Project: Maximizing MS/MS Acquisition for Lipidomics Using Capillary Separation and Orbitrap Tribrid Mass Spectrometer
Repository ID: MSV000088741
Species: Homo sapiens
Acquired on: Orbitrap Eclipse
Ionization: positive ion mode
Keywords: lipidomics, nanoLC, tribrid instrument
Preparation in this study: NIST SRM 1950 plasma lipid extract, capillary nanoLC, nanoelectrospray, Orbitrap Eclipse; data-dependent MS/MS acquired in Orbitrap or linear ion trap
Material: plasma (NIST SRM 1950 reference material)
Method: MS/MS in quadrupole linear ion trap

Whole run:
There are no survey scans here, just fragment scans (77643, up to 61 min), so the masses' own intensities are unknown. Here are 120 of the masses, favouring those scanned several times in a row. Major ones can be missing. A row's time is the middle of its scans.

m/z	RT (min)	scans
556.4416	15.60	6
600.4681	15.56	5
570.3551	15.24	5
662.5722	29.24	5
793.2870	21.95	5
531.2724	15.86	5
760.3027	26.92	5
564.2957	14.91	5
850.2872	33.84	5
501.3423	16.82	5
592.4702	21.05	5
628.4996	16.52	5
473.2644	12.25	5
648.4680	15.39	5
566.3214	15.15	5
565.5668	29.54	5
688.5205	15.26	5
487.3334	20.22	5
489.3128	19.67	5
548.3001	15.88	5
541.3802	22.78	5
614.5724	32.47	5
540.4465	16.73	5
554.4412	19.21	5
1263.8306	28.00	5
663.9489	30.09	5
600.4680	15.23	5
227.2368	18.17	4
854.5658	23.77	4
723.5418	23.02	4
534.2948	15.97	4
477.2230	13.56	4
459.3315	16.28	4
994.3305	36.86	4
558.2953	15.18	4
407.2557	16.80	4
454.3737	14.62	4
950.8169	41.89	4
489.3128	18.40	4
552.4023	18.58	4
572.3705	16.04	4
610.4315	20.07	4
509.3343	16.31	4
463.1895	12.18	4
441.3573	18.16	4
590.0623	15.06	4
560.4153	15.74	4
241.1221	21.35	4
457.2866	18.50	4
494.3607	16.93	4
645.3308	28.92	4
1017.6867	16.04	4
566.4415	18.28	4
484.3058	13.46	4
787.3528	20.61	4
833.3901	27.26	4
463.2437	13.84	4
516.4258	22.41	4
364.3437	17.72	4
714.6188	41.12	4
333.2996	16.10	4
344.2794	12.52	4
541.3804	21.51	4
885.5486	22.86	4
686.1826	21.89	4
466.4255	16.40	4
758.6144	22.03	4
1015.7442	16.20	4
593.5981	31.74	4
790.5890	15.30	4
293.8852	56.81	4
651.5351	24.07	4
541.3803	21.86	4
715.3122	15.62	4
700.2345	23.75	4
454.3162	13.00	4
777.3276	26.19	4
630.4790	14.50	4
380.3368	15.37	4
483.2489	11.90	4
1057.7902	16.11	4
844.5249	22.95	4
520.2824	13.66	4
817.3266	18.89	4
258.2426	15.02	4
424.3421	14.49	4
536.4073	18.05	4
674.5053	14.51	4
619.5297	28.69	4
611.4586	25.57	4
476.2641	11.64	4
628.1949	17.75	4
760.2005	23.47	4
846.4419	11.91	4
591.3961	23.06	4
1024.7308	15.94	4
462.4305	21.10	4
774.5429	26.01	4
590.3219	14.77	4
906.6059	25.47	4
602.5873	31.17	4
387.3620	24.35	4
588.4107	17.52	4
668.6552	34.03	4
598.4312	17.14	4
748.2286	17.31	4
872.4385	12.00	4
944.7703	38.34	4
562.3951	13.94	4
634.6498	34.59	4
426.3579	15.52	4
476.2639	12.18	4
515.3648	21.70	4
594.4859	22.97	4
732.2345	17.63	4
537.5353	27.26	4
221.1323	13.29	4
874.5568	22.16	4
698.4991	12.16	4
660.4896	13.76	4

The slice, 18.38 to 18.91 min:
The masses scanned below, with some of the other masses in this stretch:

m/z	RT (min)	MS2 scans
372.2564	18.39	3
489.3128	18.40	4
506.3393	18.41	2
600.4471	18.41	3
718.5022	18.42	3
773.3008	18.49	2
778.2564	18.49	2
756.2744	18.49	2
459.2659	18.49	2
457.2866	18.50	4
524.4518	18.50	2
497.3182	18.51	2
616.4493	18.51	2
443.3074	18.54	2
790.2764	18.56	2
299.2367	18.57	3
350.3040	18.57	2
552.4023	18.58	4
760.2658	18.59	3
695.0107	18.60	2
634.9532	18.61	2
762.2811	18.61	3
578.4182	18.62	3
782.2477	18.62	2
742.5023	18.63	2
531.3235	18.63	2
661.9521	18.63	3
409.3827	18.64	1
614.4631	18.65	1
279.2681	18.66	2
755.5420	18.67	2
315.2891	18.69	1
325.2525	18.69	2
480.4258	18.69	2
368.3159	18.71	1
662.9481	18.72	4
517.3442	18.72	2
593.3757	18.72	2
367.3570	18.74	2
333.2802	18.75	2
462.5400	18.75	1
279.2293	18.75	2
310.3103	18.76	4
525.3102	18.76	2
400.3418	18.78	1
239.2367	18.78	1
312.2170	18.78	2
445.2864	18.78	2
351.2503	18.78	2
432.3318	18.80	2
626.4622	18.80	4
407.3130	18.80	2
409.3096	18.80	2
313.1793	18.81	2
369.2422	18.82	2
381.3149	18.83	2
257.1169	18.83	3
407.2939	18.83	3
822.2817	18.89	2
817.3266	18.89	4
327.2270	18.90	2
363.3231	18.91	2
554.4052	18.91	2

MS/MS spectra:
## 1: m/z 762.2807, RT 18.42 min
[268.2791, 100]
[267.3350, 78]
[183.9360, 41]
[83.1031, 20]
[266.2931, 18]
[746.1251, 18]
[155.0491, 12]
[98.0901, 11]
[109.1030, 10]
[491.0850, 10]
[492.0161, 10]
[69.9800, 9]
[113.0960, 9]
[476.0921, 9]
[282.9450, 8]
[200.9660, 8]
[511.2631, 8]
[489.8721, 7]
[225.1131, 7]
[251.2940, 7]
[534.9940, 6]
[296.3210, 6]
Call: Not annotated.

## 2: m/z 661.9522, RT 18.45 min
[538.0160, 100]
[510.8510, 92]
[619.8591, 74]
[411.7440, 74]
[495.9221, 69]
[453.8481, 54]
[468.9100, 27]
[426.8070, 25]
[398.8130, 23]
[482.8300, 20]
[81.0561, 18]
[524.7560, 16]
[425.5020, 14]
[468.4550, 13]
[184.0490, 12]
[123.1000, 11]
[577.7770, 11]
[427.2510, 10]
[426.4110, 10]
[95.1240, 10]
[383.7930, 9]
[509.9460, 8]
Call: Reads as inorganic or metal-containing ion.

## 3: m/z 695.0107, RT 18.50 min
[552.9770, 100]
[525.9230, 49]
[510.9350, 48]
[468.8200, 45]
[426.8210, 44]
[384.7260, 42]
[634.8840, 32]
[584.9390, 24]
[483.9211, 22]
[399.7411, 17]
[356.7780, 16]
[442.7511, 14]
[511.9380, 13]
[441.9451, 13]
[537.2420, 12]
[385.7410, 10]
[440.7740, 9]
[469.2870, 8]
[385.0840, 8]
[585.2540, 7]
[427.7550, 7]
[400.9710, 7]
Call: Reads as inorganic or metal-containing ion.

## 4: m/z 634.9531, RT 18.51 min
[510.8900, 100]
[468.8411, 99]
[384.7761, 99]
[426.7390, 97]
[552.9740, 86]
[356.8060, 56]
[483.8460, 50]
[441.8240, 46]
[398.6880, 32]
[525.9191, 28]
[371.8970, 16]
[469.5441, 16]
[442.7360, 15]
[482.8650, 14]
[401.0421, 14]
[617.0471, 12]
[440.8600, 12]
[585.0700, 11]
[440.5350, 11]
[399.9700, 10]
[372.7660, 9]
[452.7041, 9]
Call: Reads as inorganic or metal-containing ion.

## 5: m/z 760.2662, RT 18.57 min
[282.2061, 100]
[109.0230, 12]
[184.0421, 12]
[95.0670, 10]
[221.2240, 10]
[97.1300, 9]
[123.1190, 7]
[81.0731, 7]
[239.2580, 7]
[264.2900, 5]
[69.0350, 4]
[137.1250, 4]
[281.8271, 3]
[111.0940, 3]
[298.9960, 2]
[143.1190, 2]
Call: The ion is C33H46NO19+.
Assigned peaks:
- 282.2061: C16H28NO3+

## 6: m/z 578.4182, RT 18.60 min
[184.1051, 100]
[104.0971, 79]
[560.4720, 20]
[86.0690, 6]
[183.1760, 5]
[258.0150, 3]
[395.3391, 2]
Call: The ion is C30H61NO7P+. A better scan would help confirm this. Much of the strong signal is not assigned to this ion.

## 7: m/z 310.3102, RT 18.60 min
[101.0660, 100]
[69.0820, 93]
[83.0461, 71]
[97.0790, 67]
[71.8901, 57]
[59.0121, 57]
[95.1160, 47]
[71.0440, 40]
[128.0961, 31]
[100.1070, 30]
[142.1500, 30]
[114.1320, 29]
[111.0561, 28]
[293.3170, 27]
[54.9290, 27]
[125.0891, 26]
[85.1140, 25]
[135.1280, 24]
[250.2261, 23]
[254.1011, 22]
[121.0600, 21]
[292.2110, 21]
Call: Unassigned.

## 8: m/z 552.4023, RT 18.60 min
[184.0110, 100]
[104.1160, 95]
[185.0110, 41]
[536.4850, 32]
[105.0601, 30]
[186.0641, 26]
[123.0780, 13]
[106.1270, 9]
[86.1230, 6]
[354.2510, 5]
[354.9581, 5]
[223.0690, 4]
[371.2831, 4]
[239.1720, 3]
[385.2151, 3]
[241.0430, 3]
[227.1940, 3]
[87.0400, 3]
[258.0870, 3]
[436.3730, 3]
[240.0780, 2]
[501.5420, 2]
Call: The ion is C28H59NO7P+. A better scan would help confirm this. Much of the strong signal is not assigned to this ion.

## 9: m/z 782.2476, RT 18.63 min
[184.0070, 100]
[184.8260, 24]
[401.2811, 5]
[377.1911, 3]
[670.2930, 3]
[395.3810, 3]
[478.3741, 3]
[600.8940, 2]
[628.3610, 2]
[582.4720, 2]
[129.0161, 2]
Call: Best ion formula, uncertain: C33H45NNaO19+. Another ion of the same compound would help confirm this.

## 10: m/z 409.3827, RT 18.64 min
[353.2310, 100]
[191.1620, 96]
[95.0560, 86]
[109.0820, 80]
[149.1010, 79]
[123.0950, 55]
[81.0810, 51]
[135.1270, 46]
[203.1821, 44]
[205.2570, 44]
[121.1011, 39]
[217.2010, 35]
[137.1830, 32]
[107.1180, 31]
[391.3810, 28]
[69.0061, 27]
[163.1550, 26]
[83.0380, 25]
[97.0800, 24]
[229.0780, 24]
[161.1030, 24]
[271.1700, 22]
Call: Not annotated.

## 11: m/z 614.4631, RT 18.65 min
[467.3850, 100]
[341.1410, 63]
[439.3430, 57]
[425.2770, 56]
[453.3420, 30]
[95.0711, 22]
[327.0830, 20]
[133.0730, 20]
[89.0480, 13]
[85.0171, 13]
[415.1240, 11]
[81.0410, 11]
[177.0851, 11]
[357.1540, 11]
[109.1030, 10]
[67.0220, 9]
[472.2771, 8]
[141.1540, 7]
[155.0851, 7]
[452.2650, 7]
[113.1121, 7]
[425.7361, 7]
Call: Best ion formula, uncertain: C34H64NO8+.

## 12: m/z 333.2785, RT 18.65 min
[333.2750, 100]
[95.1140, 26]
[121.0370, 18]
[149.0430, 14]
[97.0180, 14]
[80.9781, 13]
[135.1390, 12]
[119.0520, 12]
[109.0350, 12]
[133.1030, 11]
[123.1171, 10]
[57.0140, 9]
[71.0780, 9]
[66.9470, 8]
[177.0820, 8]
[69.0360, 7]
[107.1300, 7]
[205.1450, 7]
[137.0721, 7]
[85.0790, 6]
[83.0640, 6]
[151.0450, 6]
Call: No confident match or formula.

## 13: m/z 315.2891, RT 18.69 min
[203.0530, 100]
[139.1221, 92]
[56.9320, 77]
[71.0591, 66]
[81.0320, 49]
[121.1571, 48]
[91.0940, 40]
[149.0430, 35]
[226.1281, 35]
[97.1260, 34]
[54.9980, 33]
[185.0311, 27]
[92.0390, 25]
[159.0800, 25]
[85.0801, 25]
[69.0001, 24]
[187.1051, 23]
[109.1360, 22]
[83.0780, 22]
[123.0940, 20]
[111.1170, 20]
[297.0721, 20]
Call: Unassigned.

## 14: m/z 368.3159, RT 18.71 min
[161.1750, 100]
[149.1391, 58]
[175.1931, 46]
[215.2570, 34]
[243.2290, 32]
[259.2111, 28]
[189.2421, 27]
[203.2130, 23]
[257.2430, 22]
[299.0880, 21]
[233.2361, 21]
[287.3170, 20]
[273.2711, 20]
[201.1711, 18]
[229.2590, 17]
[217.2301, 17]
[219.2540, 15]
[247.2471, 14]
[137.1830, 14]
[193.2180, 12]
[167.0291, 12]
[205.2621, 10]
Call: Unassigned.

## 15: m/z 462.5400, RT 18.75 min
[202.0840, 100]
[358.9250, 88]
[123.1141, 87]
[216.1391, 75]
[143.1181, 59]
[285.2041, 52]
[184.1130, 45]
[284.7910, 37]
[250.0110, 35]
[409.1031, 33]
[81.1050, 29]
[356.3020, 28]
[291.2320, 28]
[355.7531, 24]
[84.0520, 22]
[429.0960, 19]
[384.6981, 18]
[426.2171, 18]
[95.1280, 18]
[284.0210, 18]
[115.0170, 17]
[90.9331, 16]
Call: Unknown.

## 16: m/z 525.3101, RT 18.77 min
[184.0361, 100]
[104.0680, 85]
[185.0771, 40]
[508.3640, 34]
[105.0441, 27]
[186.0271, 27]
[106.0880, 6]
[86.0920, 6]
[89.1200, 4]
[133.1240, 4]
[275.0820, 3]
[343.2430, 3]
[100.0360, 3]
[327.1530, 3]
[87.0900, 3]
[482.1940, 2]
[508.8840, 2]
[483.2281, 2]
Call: The ion is C30H47NaO4P+. Another ion of the same compound would help confirm this. Much of the strong signal is not assigned to this ion.

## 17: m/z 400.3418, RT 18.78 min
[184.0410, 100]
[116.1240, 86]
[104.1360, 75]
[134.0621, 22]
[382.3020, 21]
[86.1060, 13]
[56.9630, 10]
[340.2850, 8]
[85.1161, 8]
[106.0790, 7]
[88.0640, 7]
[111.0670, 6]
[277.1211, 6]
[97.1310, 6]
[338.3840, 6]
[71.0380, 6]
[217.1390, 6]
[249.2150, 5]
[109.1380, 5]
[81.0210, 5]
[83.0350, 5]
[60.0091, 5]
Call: Best ion formula, uncertain: C23H46NO4+. Much of the strong signal is not assigned to this ion.

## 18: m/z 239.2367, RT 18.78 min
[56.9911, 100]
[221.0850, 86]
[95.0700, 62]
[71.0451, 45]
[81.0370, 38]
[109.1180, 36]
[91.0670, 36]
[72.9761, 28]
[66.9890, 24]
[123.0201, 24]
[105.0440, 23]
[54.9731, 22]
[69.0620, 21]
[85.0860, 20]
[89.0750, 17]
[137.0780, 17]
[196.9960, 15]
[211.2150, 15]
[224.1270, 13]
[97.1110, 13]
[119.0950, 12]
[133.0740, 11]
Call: No confident match or formula.

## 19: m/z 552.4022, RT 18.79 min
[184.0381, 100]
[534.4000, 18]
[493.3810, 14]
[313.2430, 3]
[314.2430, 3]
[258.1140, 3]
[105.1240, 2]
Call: The ion is C28H59NO7P+. A better scan would help confirm this.

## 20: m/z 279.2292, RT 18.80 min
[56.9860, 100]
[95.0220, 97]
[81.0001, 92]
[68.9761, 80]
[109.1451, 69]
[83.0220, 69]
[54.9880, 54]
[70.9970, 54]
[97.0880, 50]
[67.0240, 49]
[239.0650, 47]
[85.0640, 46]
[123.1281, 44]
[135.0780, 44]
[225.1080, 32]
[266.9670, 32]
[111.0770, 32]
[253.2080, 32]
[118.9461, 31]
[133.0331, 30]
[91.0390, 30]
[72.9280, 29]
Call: No confident match or formula.

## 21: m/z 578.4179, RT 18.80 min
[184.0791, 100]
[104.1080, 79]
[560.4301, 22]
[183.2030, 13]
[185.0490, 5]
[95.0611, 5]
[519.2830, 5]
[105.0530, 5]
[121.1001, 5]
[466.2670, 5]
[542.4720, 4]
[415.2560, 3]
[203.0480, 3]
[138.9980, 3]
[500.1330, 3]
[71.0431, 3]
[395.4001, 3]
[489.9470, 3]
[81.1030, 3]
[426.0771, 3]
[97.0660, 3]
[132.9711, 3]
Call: The ion is C30H61NO7P+.

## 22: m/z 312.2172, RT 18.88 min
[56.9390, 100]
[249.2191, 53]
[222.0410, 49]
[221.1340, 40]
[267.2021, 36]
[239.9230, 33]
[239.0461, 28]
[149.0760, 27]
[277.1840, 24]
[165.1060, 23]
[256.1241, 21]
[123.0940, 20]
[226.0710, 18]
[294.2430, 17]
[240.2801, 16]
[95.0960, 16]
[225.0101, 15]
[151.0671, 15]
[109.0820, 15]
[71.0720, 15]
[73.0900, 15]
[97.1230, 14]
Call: Best ion formula, uncertain: C17H30NO4+. Much of the strong signal is not assigned to this ion.

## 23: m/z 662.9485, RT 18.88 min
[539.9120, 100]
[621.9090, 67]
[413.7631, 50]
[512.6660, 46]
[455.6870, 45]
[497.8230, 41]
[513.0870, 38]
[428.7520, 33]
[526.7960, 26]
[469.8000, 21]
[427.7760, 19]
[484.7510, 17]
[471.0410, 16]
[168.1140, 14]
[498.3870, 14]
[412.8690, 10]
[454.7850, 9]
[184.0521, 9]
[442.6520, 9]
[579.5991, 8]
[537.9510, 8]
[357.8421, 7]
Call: Reads as inorganic or metal-containing ion.

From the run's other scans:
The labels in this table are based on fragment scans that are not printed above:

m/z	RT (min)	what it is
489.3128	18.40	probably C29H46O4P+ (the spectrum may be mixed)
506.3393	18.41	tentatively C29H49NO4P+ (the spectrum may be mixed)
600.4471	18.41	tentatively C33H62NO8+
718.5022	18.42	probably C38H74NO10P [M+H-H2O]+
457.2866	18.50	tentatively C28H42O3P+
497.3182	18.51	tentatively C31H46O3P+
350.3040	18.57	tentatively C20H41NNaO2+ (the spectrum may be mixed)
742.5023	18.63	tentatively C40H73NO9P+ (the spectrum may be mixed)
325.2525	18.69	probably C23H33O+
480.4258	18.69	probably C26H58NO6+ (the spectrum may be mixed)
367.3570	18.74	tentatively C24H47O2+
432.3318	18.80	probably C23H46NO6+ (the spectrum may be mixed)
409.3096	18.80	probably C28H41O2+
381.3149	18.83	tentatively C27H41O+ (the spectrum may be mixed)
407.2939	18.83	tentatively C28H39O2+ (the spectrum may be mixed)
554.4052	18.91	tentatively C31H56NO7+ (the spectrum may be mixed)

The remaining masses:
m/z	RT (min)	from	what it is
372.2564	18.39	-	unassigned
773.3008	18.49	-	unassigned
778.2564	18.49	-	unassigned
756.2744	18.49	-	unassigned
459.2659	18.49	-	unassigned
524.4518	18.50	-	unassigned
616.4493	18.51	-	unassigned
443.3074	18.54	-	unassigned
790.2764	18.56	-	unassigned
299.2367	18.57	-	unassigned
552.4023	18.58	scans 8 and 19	probably C28H59NO7P+ (the spectrum may be mixed)
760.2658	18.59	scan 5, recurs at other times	C33H46NO19+ (perhaps background, or a peak's tail)
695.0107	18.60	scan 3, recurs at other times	probably an inorganic or metal-containing ion (perhaps background, or a peak's tail)
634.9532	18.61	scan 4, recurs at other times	probably an inorganic or metal-containing ion (perhaps background, or a peak's tail)
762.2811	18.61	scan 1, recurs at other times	unassigned (perhaps background, or a peak's tail)
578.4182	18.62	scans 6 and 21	probably C30H61NO7P+ (the spectrum may be mixed)
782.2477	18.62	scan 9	tentatively C33H45NNaO19+
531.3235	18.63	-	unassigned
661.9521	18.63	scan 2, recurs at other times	probably an inorganic or metal-containing ion (perhaps background, or a peak's tail)
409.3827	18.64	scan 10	unassigned
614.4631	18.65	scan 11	tentatively C34H64NO8+
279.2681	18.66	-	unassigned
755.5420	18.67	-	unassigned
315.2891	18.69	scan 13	unassigned
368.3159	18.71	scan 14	unassigned
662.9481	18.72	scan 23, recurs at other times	probably an inorganic or metal-containing ion (perhaps background, or a peak's tail)
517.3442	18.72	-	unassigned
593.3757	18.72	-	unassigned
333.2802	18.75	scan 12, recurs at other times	unassigned (perhaps background, or a peak's tail)
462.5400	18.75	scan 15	unassigned
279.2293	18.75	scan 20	unassigned
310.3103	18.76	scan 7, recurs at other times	unassigned (perhaps background, or a peak's tail)
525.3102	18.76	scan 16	probably C30H47NaO4P+ (the spectrum may be mixed)
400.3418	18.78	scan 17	tentatively C23H46NO4+ (the spectrum may be mixed)
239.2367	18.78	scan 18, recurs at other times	unassigned (perhaps background, or a peak's tail)
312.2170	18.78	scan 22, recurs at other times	tentatively C17H30NO4+ (the spectrum may be mixed) (perhaps background, or a peak's tail)
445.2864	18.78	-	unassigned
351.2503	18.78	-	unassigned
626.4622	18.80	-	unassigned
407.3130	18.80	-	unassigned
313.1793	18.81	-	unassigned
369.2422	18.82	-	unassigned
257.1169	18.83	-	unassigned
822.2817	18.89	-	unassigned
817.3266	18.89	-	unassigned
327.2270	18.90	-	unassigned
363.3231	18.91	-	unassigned